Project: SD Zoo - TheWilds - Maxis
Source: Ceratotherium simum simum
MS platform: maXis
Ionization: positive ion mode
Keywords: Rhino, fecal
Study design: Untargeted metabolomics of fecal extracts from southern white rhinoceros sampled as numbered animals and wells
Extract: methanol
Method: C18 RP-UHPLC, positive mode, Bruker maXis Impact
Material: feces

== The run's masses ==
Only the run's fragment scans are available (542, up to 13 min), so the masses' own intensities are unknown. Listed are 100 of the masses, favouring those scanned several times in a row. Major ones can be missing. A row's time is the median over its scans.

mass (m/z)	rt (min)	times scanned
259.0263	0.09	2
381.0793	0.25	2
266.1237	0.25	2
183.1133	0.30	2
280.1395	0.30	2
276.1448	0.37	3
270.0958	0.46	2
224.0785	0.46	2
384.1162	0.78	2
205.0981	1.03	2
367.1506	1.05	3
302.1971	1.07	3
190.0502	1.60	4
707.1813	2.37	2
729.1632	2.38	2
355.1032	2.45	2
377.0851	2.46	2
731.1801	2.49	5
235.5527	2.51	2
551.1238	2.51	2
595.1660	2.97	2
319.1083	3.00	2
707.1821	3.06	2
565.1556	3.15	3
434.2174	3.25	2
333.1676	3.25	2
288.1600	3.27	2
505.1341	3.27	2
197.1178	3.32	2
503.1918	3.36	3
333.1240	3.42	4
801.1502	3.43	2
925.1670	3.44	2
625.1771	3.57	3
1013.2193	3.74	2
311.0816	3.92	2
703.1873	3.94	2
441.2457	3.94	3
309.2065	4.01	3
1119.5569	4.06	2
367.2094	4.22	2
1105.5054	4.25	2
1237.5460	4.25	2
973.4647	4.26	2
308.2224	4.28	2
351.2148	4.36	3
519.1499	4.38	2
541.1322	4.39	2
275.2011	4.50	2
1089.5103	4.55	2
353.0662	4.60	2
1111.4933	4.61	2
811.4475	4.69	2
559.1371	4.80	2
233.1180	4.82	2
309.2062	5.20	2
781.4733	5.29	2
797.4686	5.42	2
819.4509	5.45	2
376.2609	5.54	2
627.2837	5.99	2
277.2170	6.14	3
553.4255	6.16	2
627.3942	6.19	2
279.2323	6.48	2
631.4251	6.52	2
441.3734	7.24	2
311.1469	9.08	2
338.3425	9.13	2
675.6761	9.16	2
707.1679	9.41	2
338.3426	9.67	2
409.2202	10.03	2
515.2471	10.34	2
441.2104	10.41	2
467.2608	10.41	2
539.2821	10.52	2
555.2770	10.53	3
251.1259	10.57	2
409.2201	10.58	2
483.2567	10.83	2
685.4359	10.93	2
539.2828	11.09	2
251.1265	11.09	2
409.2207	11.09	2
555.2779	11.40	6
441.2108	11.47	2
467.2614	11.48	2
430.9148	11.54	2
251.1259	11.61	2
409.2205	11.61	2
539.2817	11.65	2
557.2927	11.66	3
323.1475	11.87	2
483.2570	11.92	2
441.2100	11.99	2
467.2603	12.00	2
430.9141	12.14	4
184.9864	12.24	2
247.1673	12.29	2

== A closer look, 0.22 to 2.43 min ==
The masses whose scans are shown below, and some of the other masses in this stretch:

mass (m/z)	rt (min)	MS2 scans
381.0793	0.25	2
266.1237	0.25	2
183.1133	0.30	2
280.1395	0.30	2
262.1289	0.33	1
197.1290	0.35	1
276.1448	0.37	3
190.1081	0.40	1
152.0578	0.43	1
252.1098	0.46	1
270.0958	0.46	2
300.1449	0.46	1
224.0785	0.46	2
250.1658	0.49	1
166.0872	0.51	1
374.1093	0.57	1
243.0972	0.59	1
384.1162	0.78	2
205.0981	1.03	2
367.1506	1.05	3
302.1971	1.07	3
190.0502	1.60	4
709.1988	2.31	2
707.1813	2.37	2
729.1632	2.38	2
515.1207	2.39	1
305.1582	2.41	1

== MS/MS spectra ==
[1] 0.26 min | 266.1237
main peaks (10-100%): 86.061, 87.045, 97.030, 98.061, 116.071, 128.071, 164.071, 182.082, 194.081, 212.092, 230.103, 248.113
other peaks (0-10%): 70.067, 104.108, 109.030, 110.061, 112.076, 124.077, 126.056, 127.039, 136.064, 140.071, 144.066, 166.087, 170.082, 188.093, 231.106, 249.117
The ion is C10H20NO7+.
Annotated peaks: 86.061 C4H8NO+ | 87.045 C4H7O2+ | 97.030 C5H5O2+ | 98.061 C5H8NO+ | 104.108 C5H14NO+ | 109.030 C6H5O2+ | 110.061 C6H8NO+ | 112.076 C6H10NO+ | 116.071 C5H10NO2+ | 124.077 C7H10NO+ | 126.056 C6H8NO2+ | 127.039 C6H7O3+ | 128.071 C6H10NO2+ | 140.071 C7H10NO2+ | 144.066 C6H10NO3+ | 164.071 C9H10NO2+ | 166.087 C9H12NO2+ | 170.082 C8H12NO3+ | 182.082 C9H12NO3+ | 188.093 C8H14NO4+ (C2H6O3 lost) | 194.081 C10H12NO3+ | 212.092 C10H14NO4+ (3 H2O lost) | 230.103 C10H16NO5+ (2 H2O lost) | 248.113 C10H18NO6+ (H2O lost)

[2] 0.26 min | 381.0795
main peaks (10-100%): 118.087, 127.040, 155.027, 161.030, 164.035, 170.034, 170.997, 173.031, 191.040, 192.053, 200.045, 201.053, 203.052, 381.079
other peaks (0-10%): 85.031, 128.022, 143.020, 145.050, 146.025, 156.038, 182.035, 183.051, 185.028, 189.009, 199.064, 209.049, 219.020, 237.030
Fragments with one fitting formula: 127.040 C6H7O3+, 118.087 C5H12NO2+.

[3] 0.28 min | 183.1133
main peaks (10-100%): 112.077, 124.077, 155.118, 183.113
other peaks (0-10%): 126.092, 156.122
C9H15N2O2+; most likely C9H14N2O2 as [M+H]+. No structure assigned.
Annotated peaks: 112.077 C6H10NO+ (C3H5NO lost) | 124.077 C7H10NO+ (C2H5NO lost) | 126.092 C7H12NO+ (C2H3NO lost) | 155.118 C8H15N2O+ (CO lost) | 183.113 C9H15N2O2+ (precursor)
Ranked candidates for C9H14N2O2 [M+H]+: 0.10 N-Formylloline, CN(C=O)C1C2CN3CCC(O2)C13 | 0.90 other

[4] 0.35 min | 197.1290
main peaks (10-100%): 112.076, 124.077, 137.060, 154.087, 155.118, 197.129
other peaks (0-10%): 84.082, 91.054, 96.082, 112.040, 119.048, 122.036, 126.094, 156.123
The ion is C10H17N2O2+.
Annotated peaks: 84.082 C5H10N+ | 91.054 C7H7+ | 96.082 C6H10N+ | 112.040 C5H6NO2+ (C5H11N lost) | 112.076 C6H10NO+ (C4H7NO lost) | 124.077 C7H10NO+ (C3H7NO lost) | 137.060 C8H9O2+ (C2H8N2 lost) | 154.087 C8H12NO2+ (C2H5N lost) | 155.118 C8H15N2O+ (C2H2O lost) | 197.129 C10H17N2O2+ (precursor)
Ranked candidates for C10H16N2O2 [M+H]+: 0.21 N-Acetylloline, CC(=O)N(C)C1C2CN3CCC(O2)C13 | 0.08 CC(=O)N1CC2CN3CCCC(O2)C31 | 0.71 other

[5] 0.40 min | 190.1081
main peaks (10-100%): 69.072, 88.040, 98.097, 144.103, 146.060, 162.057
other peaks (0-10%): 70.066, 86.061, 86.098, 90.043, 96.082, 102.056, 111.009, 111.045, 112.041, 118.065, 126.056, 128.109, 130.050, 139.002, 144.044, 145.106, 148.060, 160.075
The ion is C8H16NO4+.
Annotated peaks: 70.066 C4H8N+ | 86.061 C4H8NO+ | 86.098 C5H12N+ | 88.040 C3H6NO2+ | 96.082 C6H10N+ (C2H6O4 lost) | 98.097 C6H12N+ (C2H4O4 lost) | 102.056 C4H8NO2+ (C4H8O2 lost) | 111.045 C6H7O2+ | 112.041 C5H6NO2+ | 118.065 C8H8N+ | 126.056 C6H8NO2+ | 128.109 C7H14NO+ (CH2O3 lost) | 144.103 C7H14NO2+ (CH2O2 lost)

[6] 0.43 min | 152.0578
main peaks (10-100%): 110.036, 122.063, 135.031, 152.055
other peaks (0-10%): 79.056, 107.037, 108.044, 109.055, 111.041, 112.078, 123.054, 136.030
The ion is C5H6N5O+.
Annotated peaks: 107.037 C4H3N4+ (CH3NO lost) | 110.036 C4H4N3O+ (CH2N2 lost) | 135.031 C5H3N4O+ (NH3 lost)

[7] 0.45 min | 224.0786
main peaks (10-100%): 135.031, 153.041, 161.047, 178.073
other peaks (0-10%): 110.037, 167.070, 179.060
C8H10N5O3+; most likely C8H9N5O3 as [M+H]+. No structure assigned.
Annotated peaks: 135.031 C5H3N4O+ (C3H7NO2 lost) | 153.041 C5H5N4O2+ (C3H5NO lost) | 161.047 C7H5N4O+ (CH5NO2 lost) | 178.073 C7H8N5O+ (CH2O2 lost)
Ranked candidates for C8H9N5O3 [M+H]+: 0.47 2-[(6-oxo-1,7-dihydropurin-2-yl)amino]propanoic acid, CC(Nc1nc2nc[nH]c2c(=O)[nH]1)C(=O)O | 0.08 N2-Carboxyethyl-guanine, O=C(O)CCNc1nc2nc[nH]c2c(=O)[nH]1 | 0.45 other

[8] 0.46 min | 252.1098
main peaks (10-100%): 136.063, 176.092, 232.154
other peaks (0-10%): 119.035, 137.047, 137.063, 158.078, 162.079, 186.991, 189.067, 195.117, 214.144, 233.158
C10H14N5O3+; most likely C10H13N5O3 as [M+H]+. No structure assigned.
Annotated peaks: 119.035 C5H3N4+ | 136.063 C5H6N5+ | 137.047 C5H5N4O+ | 162.079 C7H8N5+ (C3H6O3 lost)
Ranked candidates for C10H13N5O3 [M+H]+: 0.11 cordycepin, Nc1ncnc2c1ncn2C1OC(CO)CC1O | 0.05 5'-deoxyadenosine, CC1OC(n2cnc3c(N)ncnc32)C(O)C1O | 0.03 Deoxyadenosine, Nc1ncnc2c1ncn2C1CC(O)C(CO)O1 | 0.81 other

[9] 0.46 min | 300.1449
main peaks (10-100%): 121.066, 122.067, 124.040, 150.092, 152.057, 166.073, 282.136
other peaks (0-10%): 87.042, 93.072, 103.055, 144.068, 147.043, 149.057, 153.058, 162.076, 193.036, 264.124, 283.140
C14H22NO6+; most likely C14H21NO6 as [M+H]+. No structure assigned.
Annotated peaks: 103.055 C8H7+ | 121.066 C8H9O+ | 124.040 C6H6NO2+ | 150.092 C9H12NO+ | 152.057 C4H10NO5+ | 166.073 C5H12NO5+ | 264.124 C14H18NO4+ (2 H2O lost) | 282.136 C14H20NO5+ (H2O lost)

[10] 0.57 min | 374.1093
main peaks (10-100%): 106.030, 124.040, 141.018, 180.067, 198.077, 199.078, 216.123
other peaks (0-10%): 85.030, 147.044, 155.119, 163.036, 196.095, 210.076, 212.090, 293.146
C15H20NO10+; most likely C15H19NO10 as [M+H]+. No structure assigned.
Annotated peaks: 85.030 C4H5O2+ | 106.030 C6H4NO+ | 124.040 C6H6NO2+ | 180.067 C9H10NO3+ | 198.077 C9H12NO4+
Ranked candidates for C15H19NO10 [M+H]+: 0.15 O=C(OCC(O)COC1OC(C(=O)O)C(O)C(O)C1O)c1cccnc1 (in silico) | 0.06 O=C(OCC(CO)OC1OC(C(=O)O)C(O)C(O)C1O)c1cccnc1 (in silico) | 0.79 other

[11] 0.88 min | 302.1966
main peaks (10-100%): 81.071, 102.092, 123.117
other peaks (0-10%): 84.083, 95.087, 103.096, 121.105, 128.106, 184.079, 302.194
Ion formula probably C15H28NO5+. This scan alone may not settle the call.
Annotated peaks: 81.071 C6H9+ | 95.087 C7H11+ | 102.092 C5H12NO+ | 123.117 C9H15+

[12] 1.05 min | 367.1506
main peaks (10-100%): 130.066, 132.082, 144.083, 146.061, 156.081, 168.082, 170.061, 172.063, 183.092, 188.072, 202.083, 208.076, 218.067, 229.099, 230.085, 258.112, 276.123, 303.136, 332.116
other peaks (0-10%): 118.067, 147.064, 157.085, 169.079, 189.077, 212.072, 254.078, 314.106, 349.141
[M+H]+ of C17H22N2O7, probably 1-beta-D-Glucopyranosyl-L-tryptophan, NC(Cc1cn(C2OC(CO)C(O)C(O)C2O)c2ccccc12)C(=O)O.
Annotated peaks: 130.066 C9H8N+ indolylmethyl (quinolinium) | 132.082 C9H10N+ | 146.061 C9H8NO+ | 156.081 C11H10N+ | 168.082 C12H10N+ | 170.061 C11H8NO+ | 183.092 C12H11N2+ | 188.072 C11H10NO2+ | 208.076 C11H12O4+• | 218.067 C8H12NO6+ | 229.099 C13H13N2O2+ | 230.085 C16H10N2+• | 258.112 C12H18O6+• | 303.136 C16H19N2O4+ (CH2O2 + H2O lost) | 314.106 C17H16NO5+ (2 H2O + NH3 lost) | 332.116 C17H18NO6+ (H2O + NH3 lost) | 349.141 C17H21N2O6+ (H2O lost)
Ranked candidates for C17H22N2O7 [M+H]+: 0.71 1-beta-D-Glucopyranosyl-L-tryptophan, NC(Cc1cn(C2OC(CO)C(O)C(O)C2O)c2ccccc12)C(=O)O | 0.09 Tryptophan 2-C-mannoside, NC(Cc1c(C2OC(CO)C(O)C(O)C2O)[nH]c2ccccc12)C(=O)O | 0.20 other

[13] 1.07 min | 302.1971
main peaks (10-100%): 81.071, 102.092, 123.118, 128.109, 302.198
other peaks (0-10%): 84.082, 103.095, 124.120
Tentatively CC1(C)CC(OC(=O)CCC(=O)O)CC(C)(C)N1CCO (C15H27NO5, [M+H]+).
Annotated peaks: 81.071 C6H9+ | 102.092 C5H12NO+ | 123.118 C9H15+ | 302.198 C15H28NO5+ (precursor)
Ranked candidates for C15H27NO5 [M+H]+: 0.65 CC1(C)CC(OC(=O)CCC(=O)O)CC(C)(C)N1CCO | 0.05 CC1(C)CC(O)CC(C)(C)N1CCOC(=O)CCC(=O)O | 0.04 CCON1C(C)(C)CC(OC(=O)CCC(=O)O)CC1(C)C | 0.03 CC(O)N1C(C)(C)CC(OC(=O)CCC(=O)O)CC1(C)C | 0.23 other

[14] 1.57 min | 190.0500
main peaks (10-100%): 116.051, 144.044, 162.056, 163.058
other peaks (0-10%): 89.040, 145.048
[M+H]+ of C10H7NO3, probably Kynurenic acid, O=C(O)c1cc(=O)c2ccccc2[nH]1. Class: Quinolines and derivatives. This scan alone may not settle the call.
Annotated peaks: 89.040 C7H5+ | 162.056 C9H8NO2+ (CO lost)
Ranked candidates for C10H7NO3 [M+H]+: 0.83 Kynurenic acid, O=C(O)c1cc(=O)c2ccccc2[nH]1 | 0.17 other

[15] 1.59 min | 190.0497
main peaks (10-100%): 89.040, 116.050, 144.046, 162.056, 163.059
Tentatively Kynurenic acid, O=C(O)c1cc(=O)c2ccccc2[nH]1 or a related isomer (C10H7NO3, [M+H]+). Class: Quinolines and derivatives.
Annotated peaks: 89.040 C7H5+ | 116.050 C8H6N+ (C2H2O3 lost) | 144.046 C9H6NO+ (CH2O2 lost) | 162.056 C9H8NO2+ (CO lost)
Ranked candidates for C10H7NO3 [M+H]+: 0.46 Kynurenic acid, O=C(O)c1cc(=O)c2ccccc2[nH]1 | 0.05 8-hydroxy-2-quinolinecarboxylic acid, O=C(O)c1ccc2cccc(O)c2n1 | 0.49 other

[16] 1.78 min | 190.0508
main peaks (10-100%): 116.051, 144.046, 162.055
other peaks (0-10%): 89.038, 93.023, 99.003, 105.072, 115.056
Tentatively Kynurenic acid, O=C(O)c1cc(=O)c2ccccc2[nH]1 (C10H7NO3, [M+H]+). This scan alone may not settle the call.
Annotated peaks: 144.046 C9H6NO+ (CH2O2 lost) | 162.055 C9H8NO2+ (CO lost)
Ranked candidates for C10H7NO3 [M+H]+: 0.70 Kynurenic acid, O=C(O)c1cc(=O)c2ccccc2[nH]1 | 0.30 other

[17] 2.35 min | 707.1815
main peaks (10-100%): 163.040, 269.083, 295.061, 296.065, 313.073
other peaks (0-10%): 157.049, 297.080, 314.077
Ion formula probably C32H35O18+.
Annotated peaks: 163.040 C9H7O3+ | 269.083 C16H13O4+ | 295.061 C17H11O5+ | 313.073 C17H13O6+

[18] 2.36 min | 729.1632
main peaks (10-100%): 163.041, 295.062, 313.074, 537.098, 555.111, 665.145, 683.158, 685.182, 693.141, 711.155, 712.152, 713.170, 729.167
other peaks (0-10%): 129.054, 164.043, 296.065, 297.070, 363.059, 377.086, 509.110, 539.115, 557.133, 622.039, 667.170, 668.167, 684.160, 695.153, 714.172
C32H34NaO18+; most likely C32H34O18 as [M+Na]+. No structure assigned. Class: Aryltetralin lignans. Another ion of the same compound would help confirm this.
Annotated peaks: 163.041 C9H7O3+ | 295.062 C17H11O5+ | 313.074 C17H13O6+ | 363.059 C13H15O12+ | 377.086 C16H18NaO9+ | 667.170 C31H32NaO15+ (CH2O3 lost) | 685.182 C31H34NaO16+ (CO2 lost) | 711.155 C32H32NaO17+ (H2O lost) | 729.167 C32H34NaO18+ (precursor)

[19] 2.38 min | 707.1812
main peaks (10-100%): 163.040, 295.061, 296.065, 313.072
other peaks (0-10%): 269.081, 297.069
Comes out with scan 18, and together they fit one molecule, C32H34O18, as [M+Na]+ there and [M+H]+ here. That would make the ion C32H35O18+.
Annotated peaks: 163.040 C9H7O3+ | 269.081 C16H13O4+ | 295.061 C17H11O5+ | 313.072 C17H13O6+

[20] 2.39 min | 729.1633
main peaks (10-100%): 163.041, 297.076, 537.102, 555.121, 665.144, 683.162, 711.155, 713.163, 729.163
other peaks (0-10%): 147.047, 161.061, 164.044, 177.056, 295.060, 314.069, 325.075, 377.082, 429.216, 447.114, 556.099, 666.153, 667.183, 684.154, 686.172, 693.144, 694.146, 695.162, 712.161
Precursor loses H2O to 711.155, 2 H2O to 693.144, CH2O2 to 683.162.

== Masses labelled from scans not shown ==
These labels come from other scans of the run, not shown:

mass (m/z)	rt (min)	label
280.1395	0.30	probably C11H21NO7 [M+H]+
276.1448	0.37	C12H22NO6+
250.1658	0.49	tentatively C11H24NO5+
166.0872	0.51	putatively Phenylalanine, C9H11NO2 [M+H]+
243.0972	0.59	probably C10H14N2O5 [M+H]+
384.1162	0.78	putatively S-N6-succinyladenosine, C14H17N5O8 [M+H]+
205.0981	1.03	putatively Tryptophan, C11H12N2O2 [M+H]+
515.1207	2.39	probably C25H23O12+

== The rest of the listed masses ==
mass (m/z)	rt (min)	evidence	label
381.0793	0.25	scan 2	no label
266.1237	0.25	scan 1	C10H20NO7+
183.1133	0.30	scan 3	probably C9H14N2O2 [M+H]+
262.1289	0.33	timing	probably [M+H-H2O]+ of the molecule that gives 280.1395 (C11H21NO7)
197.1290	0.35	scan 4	C10H17N2O2+
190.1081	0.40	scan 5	C8H16NO4+
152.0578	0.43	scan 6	C5H6N5O+
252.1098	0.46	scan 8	probably C10H13N5O3 [M+H]+
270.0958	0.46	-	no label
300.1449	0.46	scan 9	probably C14H21NO6 [M+H]+
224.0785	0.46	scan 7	probably C8H9N5O3 [M+H]+
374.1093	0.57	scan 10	probably C15H19NO10 [M+H]+
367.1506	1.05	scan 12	likely 1-beta-D-Glucopyranosyl-L-tryptophan, C17H22N2O7 [M+H]+
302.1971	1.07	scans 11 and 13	tentatively CC1(C)CC(OC(=O)CCC(=O)O)CC(C)(C)N1CCO, C15H27NO5 [M+H]+, usually a lab contaminant
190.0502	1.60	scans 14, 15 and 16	likely Kynurenic acid, C10H7NO3 [M+H]+
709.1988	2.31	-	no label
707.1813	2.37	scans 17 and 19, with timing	probably [M+H]+ of the molecule that gives 729.1632 (C32H34O18)
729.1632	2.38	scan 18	probably C32H34O18 [M+Na]+
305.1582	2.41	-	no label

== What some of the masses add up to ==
- At 0.30 min, 2 masses probably come from one molecule, C11H21NO7: 280.1395 [M+H]+ and 262.1289 [M+H-H2O]+.
- At 2.38 min, 2 masses probably come from one molecule, C32H34O18: 729.1632 [M+Na]+ and 707.1813 [M+H]+.